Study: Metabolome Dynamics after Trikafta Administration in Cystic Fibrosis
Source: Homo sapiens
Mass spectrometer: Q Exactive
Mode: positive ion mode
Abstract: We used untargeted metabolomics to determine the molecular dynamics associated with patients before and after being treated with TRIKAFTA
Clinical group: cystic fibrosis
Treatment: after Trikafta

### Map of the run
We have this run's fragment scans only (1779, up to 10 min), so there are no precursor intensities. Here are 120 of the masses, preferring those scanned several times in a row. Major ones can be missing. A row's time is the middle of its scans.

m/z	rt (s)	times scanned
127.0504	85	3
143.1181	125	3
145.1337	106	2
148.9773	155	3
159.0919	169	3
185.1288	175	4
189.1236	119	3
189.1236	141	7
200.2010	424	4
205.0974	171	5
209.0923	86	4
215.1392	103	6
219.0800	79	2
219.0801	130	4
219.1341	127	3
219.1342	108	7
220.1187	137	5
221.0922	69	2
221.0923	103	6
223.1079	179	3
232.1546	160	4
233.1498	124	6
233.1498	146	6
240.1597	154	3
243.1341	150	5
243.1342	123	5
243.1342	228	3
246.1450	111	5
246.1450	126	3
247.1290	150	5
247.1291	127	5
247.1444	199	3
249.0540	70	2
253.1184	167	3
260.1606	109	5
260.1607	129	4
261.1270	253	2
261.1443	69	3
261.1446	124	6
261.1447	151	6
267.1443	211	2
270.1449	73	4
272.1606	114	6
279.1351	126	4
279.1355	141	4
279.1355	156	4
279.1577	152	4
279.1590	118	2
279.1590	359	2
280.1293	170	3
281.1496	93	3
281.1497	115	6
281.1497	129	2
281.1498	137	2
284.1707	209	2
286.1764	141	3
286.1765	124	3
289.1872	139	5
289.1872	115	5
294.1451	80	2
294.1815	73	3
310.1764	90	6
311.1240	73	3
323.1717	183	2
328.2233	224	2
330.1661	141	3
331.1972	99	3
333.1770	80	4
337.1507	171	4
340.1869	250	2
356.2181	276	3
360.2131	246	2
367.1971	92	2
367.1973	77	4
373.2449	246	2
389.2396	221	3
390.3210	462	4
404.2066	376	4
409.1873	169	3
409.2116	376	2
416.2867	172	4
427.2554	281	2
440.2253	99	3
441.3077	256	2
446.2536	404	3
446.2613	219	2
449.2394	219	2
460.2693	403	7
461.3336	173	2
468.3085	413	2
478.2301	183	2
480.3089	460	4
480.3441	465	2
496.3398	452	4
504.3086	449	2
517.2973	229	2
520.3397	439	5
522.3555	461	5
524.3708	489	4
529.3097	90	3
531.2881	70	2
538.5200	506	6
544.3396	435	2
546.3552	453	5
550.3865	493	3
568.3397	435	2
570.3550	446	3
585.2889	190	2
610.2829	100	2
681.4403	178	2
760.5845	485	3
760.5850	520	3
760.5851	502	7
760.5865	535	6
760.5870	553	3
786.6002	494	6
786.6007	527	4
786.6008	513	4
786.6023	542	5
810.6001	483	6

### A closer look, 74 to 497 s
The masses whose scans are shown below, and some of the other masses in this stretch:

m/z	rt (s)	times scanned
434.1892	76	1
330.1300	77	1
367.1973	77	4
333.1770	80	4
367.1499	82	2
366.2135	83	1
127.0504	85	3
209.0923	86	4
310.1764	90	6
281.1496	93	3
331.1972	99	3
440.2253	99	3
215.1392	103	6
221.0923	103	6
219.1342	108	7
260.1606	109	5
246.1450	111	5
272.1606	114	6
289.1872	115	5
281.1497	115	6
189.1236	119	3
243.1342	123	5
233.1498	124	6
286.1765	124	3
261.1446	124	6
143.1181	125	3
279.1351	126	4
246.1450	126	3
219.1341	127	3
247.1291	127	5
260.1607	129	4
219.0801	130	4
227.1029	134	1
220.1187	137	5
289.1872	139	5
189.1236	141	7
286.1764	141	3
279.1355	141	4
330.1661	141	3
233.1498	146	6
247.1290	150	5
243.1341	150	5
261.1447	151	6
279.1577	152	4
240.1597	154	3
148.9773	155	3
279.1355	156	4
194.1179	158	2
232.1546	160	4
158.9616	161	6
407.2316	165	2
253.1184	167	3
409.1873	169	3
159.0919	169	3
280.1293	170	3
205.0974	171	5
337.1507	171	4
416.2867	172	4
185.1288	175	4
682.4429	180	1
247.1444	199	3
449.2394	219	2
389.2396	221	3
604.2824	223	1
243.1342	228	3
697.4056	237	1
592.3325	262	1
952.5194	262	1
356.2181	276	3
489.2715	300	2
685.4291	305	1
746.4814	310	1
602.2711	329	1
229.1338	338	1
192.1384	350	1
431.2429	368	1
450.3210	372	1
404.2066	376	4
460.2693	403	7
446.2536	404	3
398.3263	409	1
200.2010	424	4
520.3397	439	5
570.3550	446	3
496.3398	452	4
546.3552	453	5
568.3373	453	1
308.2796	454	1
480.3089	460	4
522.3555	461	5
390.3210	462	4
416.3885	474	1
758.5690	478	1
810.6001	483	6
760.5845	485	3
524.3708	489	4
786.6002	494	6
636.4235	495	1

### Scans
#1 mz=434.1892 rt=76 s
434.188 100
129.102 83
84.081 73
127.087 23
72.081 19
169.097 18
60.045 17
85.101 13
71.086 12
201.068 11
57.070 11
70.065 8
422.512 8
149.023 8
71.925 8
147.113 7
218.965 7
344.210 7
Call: Ion C17H32N5O4S2+, likely [M+H]+ of C17H31N5O4S2; structure open. A better scan would help confirm this.
Peak assignments:
- 57.070 = C4H9+
- 60.045 = C2H6NO+
- 70.065 = C4H8N+
- 71.086 = C5H11+
- 72.081 = C4H10N+
- 84.081 = C5H10N+
- 85.101 = C6H13+
- 127.087 = C6H11N2O+
- 129.102 = C6H13N2O+
- 147.113 = C6H15N2O2+
- 149.023 = C8H5O3+
- 169.097 = C8H13N2O2+
- 201.068 = C8H13N2O2S+
- 344.210 = C15H30N5O2S+ (C2H2O2S lost)
- 434.188 = C17H32N5O4S2+ precursor

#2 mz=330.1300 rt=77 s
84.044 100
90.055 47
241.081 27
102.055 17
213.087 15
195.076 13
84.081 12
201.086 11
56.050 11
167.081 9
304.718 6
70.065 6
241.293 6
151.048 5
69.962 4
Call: Tentatively Glu-Glu-Ala, CC(NC(=O)C(CCC(=O)O)NC(=O)C(N)CCC(=O)O)C(=O)O or a related isomer (C13H21N3O8, [M+H-H2O]+).
Ranked candidates:
- Glu-Glu-Ala, CC(NC(=O)C(CCC(=O)O)NC(=O)C(N)CCC(=O)O)C(=O)O as [M+H-H2O]+ 0.33
- CC(NC(=O)C(CCC(=O)O)NC(=O)C1CCC(=O)N1)C(=O)O as [M+H]+ (in silico) 0.03
- none of these 0.64
Peak assignments:
- 56.050 = C3H6N+
- 70.065 = C4H8N+
- 84.044 = C4H6NO+
- 84.081 = C5H10N+
- 90.055 = C3H8NO2+
- 102.055 = C4H8NO2+
- 167.081 = C8H11N2O2+
- 195.076 = C9H11N2O3+
- 201.086 = C8H13N2O4+
- 213.087 = C9H13N2O4+
- 241.081 = C10H13N2O5+ (C3H7NO2 lost)

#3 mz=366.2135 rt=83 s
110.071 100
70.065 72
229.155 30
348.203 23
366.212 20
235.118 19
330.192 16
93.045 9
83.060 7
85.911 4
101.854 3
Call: Ion C17H28N5O4+, likely [M+H]+ of C17H27N5O4; structure open.
Ranked candidates for C17H27N5O4 [M+H]+:
- CC(C)CC(NC(=O)C1CCCN1C(=O)C(N)Cc1cnc[nH]1)C(=O)O 0.28
- CCC(C)C(NC(=O)C1CCCN1C(=O)C(N)Cc1cnc[nH]1)C(=O)O 0.17
- none of these 0.55
Peak assignments:
- 70.065 = C4H8N+
- 83.060 = C4H7N2+
- 93.045 = C5H5N2+
- 110.071 = C5H8N3+
- 229.155 = C11H21N2O3+
- 235.118 = C11H15N4O2+
- 330.192 = C17H24N5O2+ (2 H2O lost)
- 348.203 = C17H26N5O3+ (H2O lost)
- 366.212 = C17H28N5O4+ precursor

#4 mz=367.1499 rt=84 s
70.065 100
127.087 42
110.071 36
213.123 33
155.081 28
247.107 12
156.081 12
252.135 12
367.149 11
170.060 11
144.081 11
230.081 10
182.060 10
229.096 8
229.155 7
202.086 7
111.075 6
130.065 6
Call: Tentatively 1-beta-D-Glucopyranosyl-L-tryptophan, NC(Cc1cn(C2OC(CO)C(O)C(O)C2O)c2ccccc12)C(=O)O or a related isomer (C17H22N2O7, [M+H]+). A better scan would help confirm this.
Peak assignments:
- 70.065 = C4H8N+
- 127.087 = C6H11N2O+
- 130.065 = C9H8N+
- 144.081 = C10H10N+
- 155.081 = C7H11N2O2+
- 156.081 = C11H10N+
- 170.060 = C11H8NO+
- 182.060 = C12H8NO+
- 202.086 = C12H12NO2+
- 213.123 = C10H17N2O3+
- 229.096 = C13H13N2O2+
- 230.081 = C13H12NO3+
- 247.107 = C13H15N2O3+
- 252.135 = C14H20O4+•
- 367.149 = C17H23N2O7+ precursor

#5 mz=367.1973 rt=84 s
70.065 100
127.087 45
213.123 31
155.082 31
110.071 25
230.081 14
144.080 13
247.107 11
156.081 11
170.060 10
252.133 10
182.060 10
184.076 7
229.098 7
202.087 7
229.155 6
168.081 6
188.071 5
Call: [M+H]+ of C17H26N4O5; probably NCC(=O)N1CCCC1C(=O)N1CCCC1C(=O)N1CCCC1C(=O)O or a near isomer.
Peak assignments:
- 70.065 = C4H8N+
- 110.071 = C5H8N3+
- 127.087 = C6H11N2O+
- 144.080 = C10H10N+
- 155.082 = C7H11N2O2+
- 156.081 = C11H10N+
- 168.081 = C12H10N+
- 170.060 = C11H8NO+
- 182.060 = C12H8NO+
- 184.076 = C12H10NO+
- 188.071 = C11H10NO2+
- 202.087 = C12H12NO2+
- 213.123 = C10H17N2O3+
- 229.155 = C11H21N2O3+
- 247.107 = C13H15N2O3+

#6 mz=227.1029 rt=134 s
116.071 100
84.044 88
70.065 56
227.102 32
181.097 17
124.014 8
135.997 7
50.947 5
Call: Tentatively PyroGlu-Pro, O=C1CCC(C(=O)N2CCCC2C(=O)O)N1 or a related isomer (C10H14N2O4, [M+H]+). Class: Carboxylic acids and derivatives.
Peak assignments:
- 70.065 = C4H8N+
- 84.044 = C4H6NO+
- 116.071 = C5H10NO2+
- 181.097 = C9H13N2O2+ (CH2O2 lost)
- 227.102 = C10H15N2O4+ precursor

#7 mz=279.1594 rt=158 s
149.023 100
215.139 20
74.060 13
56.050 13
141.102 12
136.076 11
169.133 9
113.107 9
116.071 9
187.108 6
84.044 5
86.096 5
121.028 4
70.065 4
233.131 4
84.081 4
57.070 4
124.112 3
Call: Ion C16H23O4+, likely [M+H]+ of C16H22O4; structure open. Class: Benzene and substituted derivatives.
Ranked candidates for C16H22O4 [M+H]+:
- Dibutyl phthalate, CCCCOC(=O)c1ccccc1C(=O)OCCCC 0.34
- Diisobutyl phthalate, CC(C)COC(=O)c1ccccc1C(=O)OCC(C)C 0.09
- Octyl hydrogen phthalate, CCCCCCCCOC(=O)c1ccccc1C(=O)O 0.03
- Butyl isobutyl phthalate, CCCCOC(=O)c1ccccc1C(=O)OCC(C)C 0.03
- none of these 0.51
Peak assignments:
- 57.070 = C4H9+
- 121.028 = C7H5O2+
- 149.023 = C8H5O3+

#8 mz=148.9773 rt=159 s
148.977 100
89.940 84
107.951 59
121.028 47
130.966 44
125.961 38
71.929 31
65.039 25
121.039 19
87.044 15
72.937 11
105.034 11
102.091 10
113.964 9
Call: Likely inorganic or metal-containing ion.

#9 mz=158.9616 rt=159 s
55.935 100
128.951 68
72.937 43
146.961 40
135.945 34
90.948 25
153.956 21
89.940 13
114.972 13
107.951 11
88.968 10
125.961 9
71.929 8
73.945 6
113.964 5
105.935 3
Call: Likely salt cluster ion.

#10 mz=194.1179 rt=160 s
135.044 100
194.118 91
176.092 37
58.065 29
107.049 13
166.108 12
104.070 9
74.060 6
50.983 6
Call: [M]+ of C11H16NO2; best candidate, uncertain: (4-carboxyphenyl)methyl-trimethylazanium, C[N+](C)(C)Cc1ccc(C(=O)O)cc1.
Ranked candidates for C11H16NO2 [M]+:
- (4-carboxyphenyl)methyl-trimethylazanium, C[N+](C)(C)Cc1ccc(C(=O)O)cc1 0.55
- (3-carboxyphenyl)methyl-trimethylazanium, C[N+](C)(C)Cc1cccc(C(=O)O)c1 0.06
- none of these 0.39
Peak assignments:
- 58.065 = C3H8N+
- 74.060 = C3H8NO+
- 104.070 = C4H10NO2+ (C7H6 lost)
- 107.049 = C7H7O+ (C4H9NO lost)
- 135.044 = C8H7O2+ (C3H9N lost)
- 194.118 = C11H16NO2+ precursor

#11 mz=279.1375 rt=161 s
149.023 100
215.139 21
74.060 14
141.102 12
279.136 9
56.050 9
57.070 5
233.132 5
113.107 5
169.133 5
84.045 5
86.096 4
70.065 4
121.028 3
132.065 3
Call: Ion C11H23N2O4S+, likely [M+H]+ of C11H22N2O4S; structure open. Class: Carboxylic acids and derivatives. A better scan would help confirm this.
Ranked candidates for C11H22N2O4S [M+H]+:
- CCC(C)C(NC(=O)C(N)CCS(C)=O)C(=O)O (in silico) 0.05
- CC(C)CC(NC(=O)C(N)CCS(C)=O)C(=O)O (in silico) 0.04
- Ile-Met(O), CCC(C)C(N)C(=O)NC(CC[S+](C)[O-])C(=O)O 0.03
- none of these 0.88
Peak assignments:
- 56.050 = C3H6N+
- 57.070 = C4H9+
- 74.060 = C3H8NO+
- 84.045 = C4H6NO+
- 113.107 = C6H13N2+
- 141.102 = C7H13N2O+
- 149.023 = C8H5O3+
- 169.133 = C9H17N2O+
- 215.139 = C10H19N2O3+ (CH4OS lost)
- 233.132 = C10H21N2O2S+ (CH2O2 lost)
- 279.136 = C11H23N2O4S+ precursor

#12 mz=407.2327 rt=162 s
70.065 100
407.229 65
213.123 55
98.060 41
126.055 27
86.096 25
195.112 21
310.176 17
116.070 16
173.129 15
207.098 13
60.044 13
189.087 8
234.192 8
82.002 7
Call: Fragments with one fitting formula: 126.055 C6H8NO2+, 116.070 C5H10NO2+, 98.060 C5H8NO+, 86.096 C5H12N+, 70.065 C4H8N+, 60.044 C2H6NO+. Often a marker: 86.096 (leucine or isoleucine immonium), 70.065 (proline immonium); isomers are possible. Ranked ion formulas (unconfirmed): C17H35N4O5S+ 0.33. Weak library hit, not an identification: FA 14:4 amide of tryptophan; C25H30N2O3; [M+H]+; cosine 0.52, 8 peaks.

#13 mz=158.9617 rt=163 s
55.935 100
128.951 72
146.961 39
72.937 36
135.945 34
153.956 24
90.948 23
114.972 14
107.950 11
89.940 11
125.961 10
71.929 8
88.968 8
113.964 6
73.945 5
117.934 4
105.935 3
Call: Likely salt cluster ion.

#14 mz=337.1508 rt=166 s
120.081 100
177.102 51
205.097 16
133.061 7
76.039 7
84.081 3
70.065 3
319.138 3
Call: Tentatively NCC(=O)NC(Cc1ccccc1)C(=O)NCC(=O)NCC(=O)O or a related isomer (C15H20N4O5, [M+H]+). Class: Polypeptides.
Peak assignments:
- 76.039 = C2H6NO2+
- 120.081 = C8H10N+
- 133.061 = C4H9N2O3+
- 177.102 = C10H13N2O+
- 205.097 = C11H13N2O2+

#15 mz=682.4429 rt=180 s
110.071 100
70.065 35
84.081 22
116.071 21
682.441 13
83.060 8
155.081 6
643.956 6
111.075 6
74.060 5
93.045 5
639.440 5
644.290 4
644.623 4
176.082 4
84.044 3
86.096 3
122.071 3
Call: Ion C31H57N10O7+, likely [M+H]+ of C31H56N10O7; structure open. The selected precursor is its M+1 isotope peak.

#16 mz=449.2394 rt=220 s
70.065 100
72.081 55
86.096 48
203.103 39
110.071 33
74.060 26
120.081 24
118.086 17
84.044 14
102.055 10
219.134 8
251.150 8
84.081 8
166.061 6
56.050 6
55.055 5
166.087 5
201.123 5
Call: Ion C22H33N4O6+, likely [M+H]+ of C22H32N4O6; structure open. A better scan would help confirm this.
Ranked candidates for C22H32N4O6 [M+H]+:
- CC(C)C(N)C(=O)NC(Cc1ccccc1)C(=O)N1CCCC1C(=O)NC(CO)C(=O)O (in silico) 0.19
- none of these 0.81
Peak assignments:
- 55.055 = C4H7+
- 56.050 = C3H6N+
- 70.065 = C4H8N+
- 72.081 = C4H10N+
- 74.060 = C3H8NO+
- 84.044 = C4H6NO+
- 84.081 = C5H10N+
- 86.096 = C5H12N+
- 102.055 = C4H8NO2+
- 110.071 = C5H8N3+
- 118.086 = C5H12NO2+
- 120.081 = C8H10N+
- 166.061 = C7H8N3O2+
- 166.087 = C9H12NO2+
- 201.123 = C9H17N2O3+
- 203.103 = C8H15N2O4+
- 219.134 = C9H19N2O4+

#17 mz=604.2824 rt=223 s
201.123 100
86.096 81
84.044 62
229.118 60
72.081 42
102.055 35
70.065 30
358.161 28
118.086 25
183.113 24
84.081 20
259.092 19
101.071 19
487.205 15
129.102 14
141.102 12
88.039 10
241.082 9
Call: Tentatively CC(C)C(NC(=O)C(N)CCC(=O)O)C(=O)NC(C(=O)NC(CCC(=O)O)C(=O)NC(CCC(=O)O)C(=O)O)C(C)C or a related isomer (C25H41N5O12, [M+H]+). Class: Polypeptides.
Peak assignments:
- 70.065 = C4H8N+
- 72.081 = C4H10N+
- 84.044 = C4H6NO+
- 84.081 = C5H10N+
- 86.096 = C5H12N+
- 88.039 = C3H6NO2+
- 101.071 = C4H9N2O+
- 102.055 = C4H8NO2+
- 118.086 = C5H12NO2+
- 129.102 = C6H13N2O+
- 141.102 = C7H13N2O+
- 183.113 = C9H15N2O2+
- 201.123 = C9H17N2O3+
- 229.118 = C10H17N2O4+
- 241.082 = C10H13N2O5+
- 259.092 = C10H15N2O6+
- 358.161 = C15H24N3O7+

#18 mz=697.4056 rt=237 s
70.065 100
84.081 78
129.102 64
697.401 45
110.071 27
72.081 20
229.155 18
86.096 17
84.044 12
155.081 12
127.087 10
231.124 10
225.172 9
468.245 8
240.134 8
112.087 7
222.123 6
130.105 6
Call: Fragments with one fitting formula: 155.081 C7H11N2O2+, 129.102 C6H13N2O+, 127.087 C6H11N2O+, 112.087 C5H10N3+, 110.071 C5H8N3+, 86.096 C5H12N+, 84.081 C5H10N+, 84.044 C4H6NO+, 72.081 C4H10N+, 70.065 C4H8N+. Often a marker: 110.071 (histidine immonium), 86.096 (leucine or isoleucine immonium), 84.081 (lysine or pipecolate immonium); isomers are possible. No confident formula. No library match.

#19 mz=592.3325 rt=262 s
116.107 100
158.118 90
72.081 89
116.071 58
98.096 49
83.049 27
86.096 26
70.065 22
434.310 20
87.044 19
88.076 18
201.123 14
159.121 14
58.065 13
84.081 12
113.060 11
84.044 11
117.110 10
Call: Ranked ion formulas (unconfirmed): C28H50NO12+ 0.70. If C28H50NO12+: fragment formulas: 434.310 C22H44NO7+, 158.118 C8H16NO2+, 113.060 C6H9O2+, 87.044 C4H7O2+, 83.049 C5H7O+. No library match.

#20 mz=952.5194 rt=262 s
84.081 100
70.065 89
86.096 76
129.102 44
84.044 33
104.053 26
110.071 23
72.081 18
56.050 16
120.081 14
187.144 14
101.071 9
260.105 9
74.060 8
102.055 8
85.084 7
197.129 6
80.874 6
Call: Fragments with one fitting formula: 129.102 C6H13N2O+, 120.081 C8H10N+, 110.071 C5H8N3+, 102.055 C4H8NO2+, 101.071 C4H9N2O+, 86.096 C5H12N+, 84.081 C5H10N+, 84.044 C4H6NO+, 74.060 C3H8NO+, 72.081 C4H10N+, 70.065 C4H8N+, 56.050 C3H6N+. Often a marker: 110.071 (histidine immonium), 86.096 (leucine or isoleucine immonium), 84.081 (lysine or pipecolate immonium); isomers are possible. No confident formula. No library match.

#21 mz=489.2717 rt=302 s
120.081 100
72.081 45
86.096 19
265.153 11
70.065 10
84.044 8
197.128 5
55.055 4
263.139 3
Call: Ion formula C25H37N4O6+; adduct and structure open. Class: Polypeptides.
Peak assignments:
- 70.065 = C4H8N+
- 72.081 = C4H10N+
- 84.044 = C4H6NO+
- 86.096 = C5H12N+
- 120.081 = C8H10N+
- 197.128 = C10H17N2O2+

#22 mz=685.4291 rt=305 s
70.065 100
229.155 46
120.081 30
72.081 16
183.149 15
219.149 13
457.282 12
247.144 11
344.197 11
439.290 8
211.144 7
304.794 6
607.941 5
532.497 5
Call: Ion C36H57N6O7+, likely [M+H]+ of C36H56N6O7; structure open.
Peak assignments:
- 70.065 = C4H8N+
- 72.081 = C4H10N+
- 120.081 = C8H10N+
- 183.149 = C10H19N2O+
- 211.144 = C11H19N2O2+
- 219.149 = C13H19N2O+
- 229.155 = C11H21N2O3+
- 247.144 = C14H19N2O2+
- 344.197 = C19H26N3O3+
- 439.290 = C22H39N4O5+
- 457.282 = C25H37N4O4+

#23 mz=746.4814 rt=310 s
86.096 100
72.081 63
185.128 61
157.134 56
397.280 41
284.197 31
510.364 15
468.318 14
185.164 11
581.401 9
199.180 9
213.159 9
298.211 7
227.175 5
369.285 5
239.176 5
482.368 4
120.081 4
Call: Ion C38H64N7O8+, likely [M+H]+ of C38H63N7O8; structure open. Class: Polypeptides.
Peak assignments:
- 72.081 = C4H10N+
- 86.096 = C5H12N+
- 120.081 = C8H10N+
- 157.134 = C8H17N2O+
- 185.128 = C9H17N2O2+
- 185.164 = C10H21N2O+
- 199.180 = C11H23N2O+
- 213.159 = C11H21N2O2+
- 227.175 = C12H23N2O2+
- 239.176 = C13H23N2O2+
- 284.197 = C14H26N3O3+
- 298.211 = C15H28N3O3+
- 369.285 = C19H37N4O3+
- 468.318 = C23H42N5O5+
- 510.364 = C26H48N5O5+
- 581.401 = C29H53N6O6+

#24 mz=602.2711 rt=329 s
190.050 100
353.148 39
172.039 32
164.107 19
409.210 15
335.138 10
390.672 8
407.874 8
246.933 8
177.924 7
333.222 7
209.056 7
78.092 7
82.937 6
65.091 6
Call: Fragments with one fitting formula: 164.107 C10H14NO+. Ranked ion formulas (unconfirmed): C30H40N3O10+ 0.16. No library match.

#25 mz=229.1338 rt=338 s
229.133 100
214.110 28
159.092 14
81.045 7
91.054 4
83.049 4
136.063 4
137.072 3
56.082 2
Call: Ion C14H17N2O+, likely [M+H]+ of C14H16N2O; structure open.
Ranked candidates for C14H16N2O [M+H]+:
- Aureusimine B, CC(C)c1ncc(Cc2ccccc2)[nH]c1=O 0.19
- none of these 0.81
Peak assignments:
- 81.045 = C4H5N2+
- 83.049 = C5H7O+
- 91.054 = C7H7+
- 136.063 = C7H8N2O+•
- 137.072 = C7H9N2O+ (C7H8 lost)
- 159.092 = C10H11N2+ (C4H6O lost)
- 214.110 = C13H14N2O+•
- 229.133 = C14H17N2O+ precursor

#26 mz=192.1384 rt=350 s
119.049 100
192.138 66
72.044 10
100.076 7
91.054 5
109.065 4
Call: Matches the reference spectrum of DEET. Formula C12H17NO, ion [M+H]+, structure CCN(CC)C(=O)c1cccc(C)c1.
Peak assignments:
- 72.044 = C3H6NO+
- 91.054 = C7H7+ (*c1cccc(C)c1)
- 100.076 = C5H10NO+ (*C(=O)N(CC)CC)
- 109.065 = C7H9O+ (C5H9N lost)
- 119.049 = C8H7O+ (*C(=O)c1cccc(C)c1)
- 192.138 = C12H18NO+ precursor

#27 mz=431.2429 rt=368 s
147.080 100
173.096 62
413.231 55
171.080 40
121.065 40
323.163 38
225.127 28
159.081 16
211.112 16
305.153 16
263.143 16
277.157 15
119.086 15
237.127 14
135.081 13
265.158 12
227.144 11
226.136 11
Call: [M+H]+ of C25H34O6: Budesonide, CCCC1OC2CC3C4CCC5=CC(=O)C=CC5(C)C4C(O)CC3(C)C2(C(=O)CO)O1, or an isomer much like it. Class: Steroids and steroid derivatives.
Ranked candidates for C25H34O6 [M+H]+:
- Budesonide, CCCC1OC2CC3C4CCC5=CC(=O)C=CC5(C)C4C(O)CC3(C)C2(C(=O)CO)O1 0.32
- CCCC1OCC2(O)C(=O)C3(C)CC(O)C4C(CCC5=CC(=O)C=CC54C)C3CC2O1 0.11
- CCCC1OC2CC3C4CCC5=CC(=O)C=CC5(C)C4C(O)CC3(C)C(=O)C2(CO)O1 0.08
- CCCC1OC2(CC3C4CCC5=CC(=O)C=CC5(C)C4C(O)CC3(C)C2C(=O)CO)O1 0.07
- CC12C=CC(=O)C=C1CCC1C2C(O)CC2(C)C1CC1OCCCCOC12C(=O)CO 0.04
- none of these 0.38
Peak assignments:
- 119.086 = C9H11+
- 121.065 = C8H9O+
- 135.081 = C9H11O+
- 147.080 = C10H11O+
- 159.081 = C11H11O+
- 171.080 = C12H11O+
- 173.096 = C12H13O+
- 211.112 = C15H15O+
- 225.127 = C16H17O+
- 226.136 = C16H18O+•
- 227.144 = C16H19O+
- 237.127 = C17H17O+
- 265.158 = C19H21O+
- 413.231 = C25H33O5+ (H2O lost)

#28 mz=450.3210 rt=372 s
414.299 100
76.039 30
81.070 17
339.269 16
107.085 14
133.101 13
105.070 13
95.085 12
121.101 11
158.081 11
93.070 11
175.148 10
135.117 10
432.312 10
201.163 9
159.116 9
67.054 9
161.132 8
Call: Putatively Glycoursodeoxycholic acid (C26H43NO5, [M+H]+): CC(CCC(=O)NCC(=O)O)C1CCC2C3C(O)CC4CC(O)CCC4(C)C3CCC12C Ambiguous: glycodeoxycholic acid (CC(CCC(=O)NCC(=O)O)C1CCC2C3CCC4CC(O)CCC4(C)C3CC(O)C12C) fits too.
Peak assignments:
- 67.054 = C5H7+
- 76.039 = C2H6NO2+
- 81.070 = C6H9+
- 93.070 = C7H9+
- 95.085 = C7H11+
- 105.070 = C8H9+
- 107.085 = C8H11+
- 121.101 = C9H13+
- 133.101 = C10H13+
- 135.117 = C10H15+
- 158.081 = C7H12NO3+
- 159.116 = C12H15+
- 161.132 = C12H17+
- 175.148 = C13H19+
- 201.163 = C15H21+
- 339.269 = C24H35O+
- 414.299 = C26H40NO3+ (2 H2O lost)
- 432.312 = C26H42NO4+ (H2O lost)

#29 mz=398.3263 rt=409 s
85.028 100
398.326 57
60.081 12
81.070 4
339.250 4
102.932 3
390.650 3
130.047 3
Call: Ion formula C23H44NO4+; adduct and structure open. Class: Fatty Acyls.
Peak assignments:
- 60.081 = C3H10N+
- 85.028 = C4H5O2+
- 398.326 = C23H44NO4+ precursor

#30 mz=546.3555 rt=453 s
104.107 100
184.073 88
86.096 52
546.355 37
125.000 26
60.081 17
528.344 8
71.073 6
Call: [M+H]+ of LPC 20:3, C28H52NO7P (rule-based lipid annotation).
Peak assignments:
- 60.081 = C3H10N+
- 86.096 = C5H12N+
- 104.107 = C5H14NO+
- 125.000 = C2H6O4P+
- 184.073 = C5H15NO4P+
- 528.344 = C28H51NO6P+ (H2O lost)
- 546.355 = C28H53NO7P+ precursor

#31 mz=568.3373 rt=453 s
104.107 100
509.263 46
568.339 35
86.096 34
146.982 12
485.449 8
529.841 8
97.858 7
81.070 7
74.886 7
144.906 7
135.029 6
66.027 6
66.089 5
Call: Comes out with scan 30, and the two masses fit one molecule, C28H52NO7P, as [M+H]+ there and [M+Na]+ here. A weak lead: LPC 20:3, C28H52NO7P, [M+Na]+.
Peak assignments:
- 81.070 = C6H9+
- 86.096 = C5H12N+
- 104.107 = C5H14NO+
- 146.982 = C2H5NaO4P+
- 509.263 = C25H43NaO7P+ (C3H9N lost)
- 568.339 = C28H52NNaO7P+ precursor

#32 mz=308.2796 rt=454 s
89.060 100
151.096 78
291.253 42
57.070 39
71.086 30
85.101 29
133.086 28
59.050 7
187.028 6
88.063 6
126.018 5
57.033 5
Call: Ion C16H38NO4+, likely [M+NH4]+ of C16H34O4; structure open.
Ranked candidates for C16H34O4 [M+NH4]+:
- 2-[2-(2-decoxyethoxy)ethoxy]ethanol, CCCCCCCCCCOCCOCCOCCO 0.49
- 2-[2-[2-(8-methylnonoxy)ethoxy]ethoxy]ethanol, CC(C)CCCCCCCOCCOCCOCCO 0.14
- 2-[2-[2-(3-methylnonoxy)ethoxy]ethoxy]ethanol, CCCCCCC(C)CCOCCOCCOCCO 0.06
- 2-[2-[2-(7-methylnonoxy)ethoxy]ethoxy]ethanol, CCC(C)CCCCCCOCCOCCOCCO 0.04
- none of these 0.27
Peak assignments:
- 57.033 = C3H5O+
- 57.070 = C4H9+
- 59.050 = C3H7O+
- 71.086 = C5H11+
- 85.101 = C6H13+
- 151.096 = C6H15O4+
- 291.253 = C16H35O4+ (NH3 lost)

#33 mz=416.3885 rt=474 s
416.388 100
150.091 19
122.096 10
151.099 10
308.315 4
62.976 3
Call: Ion formula C28H50NO+; adduct and structure open.
Ranked candidates for C28H49NO [M+H]+:
- Cc1c(N)cc2c(c1C)OC(C)(CCCC(C)CCCC(C)CCCC(C)C)CC2 0.23
- Cc1cc(N)c(C)c2c1OC(C)(CCCC(C)CCCC(C)CCCC(C)C)CC2 0.08
- Cc1cc2c(c(C)c1O)CCC(C)(CCCC(C)CCCC(C)CCCC(C)C)N2 0.06
- none of these 0.63
Peak assignments:
- 122.096 = C8H12N+
- 150.091 = C9H12NO+
- 151.099 = C9H13NO+•
- 416.388 = C28H50NO+ precursor

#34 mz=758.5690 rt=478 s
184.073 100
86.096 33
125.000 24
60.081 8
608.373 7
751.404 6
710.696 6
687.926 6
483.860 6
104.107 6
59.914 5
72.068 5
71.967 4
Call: Fragments are those of a phosphatidylcholine. Mass fits PC 34:2, C42H80NO8P, as [M+H]+.
Peak assignments:
- 60.081 = C3H10N+
- 86.096 = C5H12N+
- 104.107 = C5H14NO+
- 125.000 = C2H6O4P+
- 184.073 = C5H15NO4P+

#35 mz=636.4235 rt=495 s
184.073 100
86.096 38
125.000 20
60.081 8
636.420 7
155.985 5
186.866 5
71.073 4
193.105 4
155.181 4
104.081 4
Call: Ion formula C32H63NO9P+; adduct and structure open. Class: Glycerophospholipids.
Peak assignments:
- 60.081 = C3H10N+
- 86.096 = C5H12N+
- 125.000 = C2H6O4P+
- 155.985 = C5H3NO3P+
- 184.073 = C5H15NO4P+
- 636.420 = C32H63NO9P+ precursor

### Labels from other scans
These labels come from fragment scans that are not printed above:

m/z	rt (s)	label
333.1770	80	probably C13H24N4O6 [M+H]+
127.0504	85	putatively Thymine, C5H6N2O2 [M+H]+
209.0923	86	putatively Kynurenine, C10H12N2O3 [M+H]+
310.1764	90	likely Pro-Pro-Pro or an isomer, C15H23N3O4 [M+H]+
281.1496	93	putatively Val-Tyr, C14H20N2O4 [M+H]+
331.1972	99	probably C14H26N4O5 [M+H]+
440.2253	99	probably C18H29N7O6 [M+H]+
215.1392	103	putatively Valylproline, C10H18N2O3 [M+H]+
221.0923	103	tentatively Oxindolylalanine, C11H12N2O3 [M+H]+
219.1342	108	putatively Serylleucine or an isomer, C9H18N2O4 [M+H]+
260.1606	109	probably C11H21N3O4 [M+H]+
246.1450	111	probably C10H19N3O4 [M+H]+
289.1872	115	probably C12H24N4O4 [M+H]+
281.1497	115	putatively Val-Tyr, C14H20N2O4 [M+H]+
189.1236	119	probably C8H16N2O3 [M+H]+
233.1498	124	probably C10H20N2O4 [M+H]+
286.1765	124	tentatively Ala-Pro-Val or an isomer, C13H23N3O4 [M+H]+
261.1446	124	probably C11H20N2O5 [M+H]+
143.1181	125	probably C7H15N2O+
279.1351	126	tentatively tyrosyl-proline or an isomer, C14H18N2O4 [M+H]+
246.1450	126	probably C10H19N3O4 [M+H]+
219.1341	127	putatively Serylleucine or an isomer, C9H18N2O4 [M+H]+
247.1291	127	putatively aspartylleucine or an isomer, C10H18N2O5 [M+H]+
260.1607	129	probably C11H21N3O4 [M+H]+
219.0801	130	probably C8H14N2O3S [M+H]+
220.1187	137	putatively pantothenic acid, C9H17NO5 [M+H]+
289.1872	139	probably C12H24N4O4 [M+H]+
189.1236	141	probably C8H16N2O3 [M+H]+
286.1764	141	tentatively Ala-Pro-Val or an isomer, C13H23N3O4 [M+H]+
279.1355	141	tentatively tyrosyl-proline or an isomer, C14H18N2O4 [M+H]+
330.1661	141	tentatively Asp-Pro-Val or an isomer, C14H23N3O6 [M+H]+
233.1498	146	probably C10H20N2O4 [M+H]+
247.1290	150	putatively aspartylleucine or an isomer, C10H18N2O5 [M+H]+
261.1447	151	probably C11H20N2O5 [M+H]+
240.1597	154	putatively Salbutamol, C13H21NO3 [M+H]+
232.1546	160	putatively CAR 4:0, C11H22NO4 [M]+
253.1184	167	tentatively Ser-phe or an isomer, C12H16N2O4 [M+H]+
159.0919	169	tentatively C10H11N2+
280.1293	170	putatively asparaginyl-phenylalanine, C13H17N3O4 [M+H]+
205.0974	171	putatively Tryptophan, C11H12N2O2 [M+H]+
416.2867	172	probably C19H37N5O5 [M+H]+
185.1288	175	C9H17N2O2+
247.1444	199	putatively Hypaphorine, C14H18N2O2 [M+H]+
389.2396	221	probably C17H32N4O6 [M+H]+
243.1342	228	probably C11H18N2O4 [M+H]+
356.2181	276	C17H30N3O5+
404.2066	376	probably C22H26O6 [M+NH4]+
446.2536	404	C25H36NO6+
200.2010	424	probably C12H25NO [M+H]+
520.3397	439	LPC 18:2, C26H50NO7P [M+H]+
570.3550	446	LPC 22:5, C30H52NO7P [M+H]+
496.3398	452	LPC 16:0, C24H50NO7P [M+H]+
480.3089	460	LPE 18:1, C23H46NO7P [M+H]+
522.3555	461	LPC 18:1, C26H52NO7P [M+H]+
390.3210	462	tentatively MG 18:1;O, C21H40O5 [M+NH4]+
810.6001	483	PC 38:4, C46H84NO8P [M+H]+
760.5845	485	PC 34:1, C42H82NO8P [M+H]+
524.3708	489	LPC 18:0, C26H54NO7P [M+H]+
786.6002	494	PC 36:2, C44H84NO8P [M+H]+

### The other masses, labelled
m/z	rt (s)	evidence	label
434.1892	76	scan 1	probably C17H31N5O4S2 [M+H]+
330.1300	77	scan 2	tentatively Glu-Glu-Ala or an isomer, C13H21N3O8 [M+H-H2O]+
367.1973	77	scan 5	likely NCC(=O)N1CCCC1C(=O)N1CCCC1C(=O)N1CCCC1C(=O)O or an isomer, C17H26N4O5 [M+H]+
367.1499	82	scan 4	tentatively 1-beta-D-Glucopyranosyl-L-tryptophan or an isomer, C17H22N2O7 [M+H]+
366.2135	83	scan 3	probably C17H27N5O4 [M+H]+
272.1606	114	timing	probably [M+H-NH3]+ of the molecule that gives 289.1872 (C12H24N4O4)
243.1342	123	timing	probably [M+H-H2O]+ of the molecule that gives 261.1446 (C11H20N2O5)
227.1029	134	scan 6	tentatively PyroGlu-Pro or an isomer, C10H14N2O4 [M+H]+
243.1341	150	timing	probably [M+H-H2O]+ of the molecule that gives 261.1447 (C11H20N2O5)
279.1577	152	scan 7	probably C16H22O4 [M+H]+
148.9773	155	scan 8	probably an inorganic or metal-containing ion
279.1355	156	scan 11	probably C11H22N2O4S [M+H]+
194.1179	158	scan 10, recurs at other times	tentatively (4-carboxyphenyl)methyl-trimethylazanium, C11H16NO2 [M]+, usually a lab contaminant (perhaps background, or a peak's tail)
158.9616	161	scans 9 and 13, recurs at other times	probably a salt cluster ion (perhaps background, or a peak's tail)
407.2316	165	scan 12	unknown
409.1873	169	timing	probably [2M+H]+ of the molecule that gives 205.0974 (putatively Tryptophan)
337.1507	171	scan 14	tentatively NCC(=O)NC(Cc1ccccc1)C(=O)NCC(=O)NCC(=O)O or an isomer, C15H20N4O5 [M+H]+
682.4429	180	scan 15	perhaps an isotope peak of C31H57N10O7+
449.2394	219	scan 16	probably C22H32N4O6 [M+H]+
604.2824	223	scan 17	tentatively CC(C)C(NC(=O)C(N)CCC(=O)O)C(=O)NC(C(=O)NC(CCC(=O)O)C(=O)NC(CCC(=O)O)C(=O)O)C(C)C or an isomer, C25H41N5O12 [M+H]+
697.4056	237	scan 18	unknown
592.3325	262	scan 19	unknown
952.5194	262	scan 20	unknown
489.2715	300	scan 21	C25H37N4O6+
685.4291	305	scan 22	probably C36H56N6O7 [M+H]+
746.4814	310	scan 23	probably C38H63N7O8 [M+H]+
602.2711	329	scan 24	unknown
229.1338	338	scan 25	probably C14H16N2O [M+H]+
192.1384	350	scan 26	putatively DEET, C12H17NO [M+H]+
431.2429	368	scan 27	Budesonide or an isomer, C25H34O6 [M+H]+
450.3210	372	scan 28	putatively Glycoursodeoxycholic acid or an isomer, C26H43NO5 [M+H]+
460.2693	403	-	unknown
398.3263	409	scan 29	C23H44NO4+
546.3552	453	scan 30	LPC 20:3, C28H52NO7P [M+H]+
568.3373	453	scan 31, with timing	probably [M+Na]+ of the molecule that gives 546.3552 (LPC 20:3)
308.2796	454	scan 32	probably C16H34O4 [M+NH4]+
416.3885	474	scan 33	C28H50NO+
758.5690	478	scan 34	PC 34:2, C42H80NO8P [M+H]+
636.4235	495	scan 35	C32H63NO9P+

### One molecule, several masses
- At 115 s, 2 masses probably come from one molecule, C12H24N4O4: 289.1872 [M+H]+ and 272.1606 [M+H-NH3]+.
- At 124 s, 2 masses probably come from one molecule, C11H20N2O5: 261.1446 [M+H]+ and 243.1342 [M+H-H2O]+.
- At 151 s, 2 masses probably come from one molecule, C11H20N2O5: 261.1447 [M+H]+ and 243.1341 [M+H-H2O]+.
- At 171 s, 2 masses probably come from one molecule, putatively Tryptophan (C11H12N2O2): 205.0974 [M+H]+ and 409.1873 [2M+H]+.
- At 453 s, 2 masses probably come from one molecule, LPC 20:3 (C28H52NO7P): 546.3552 [M+H]+ and 568.3373 [M+Na]+.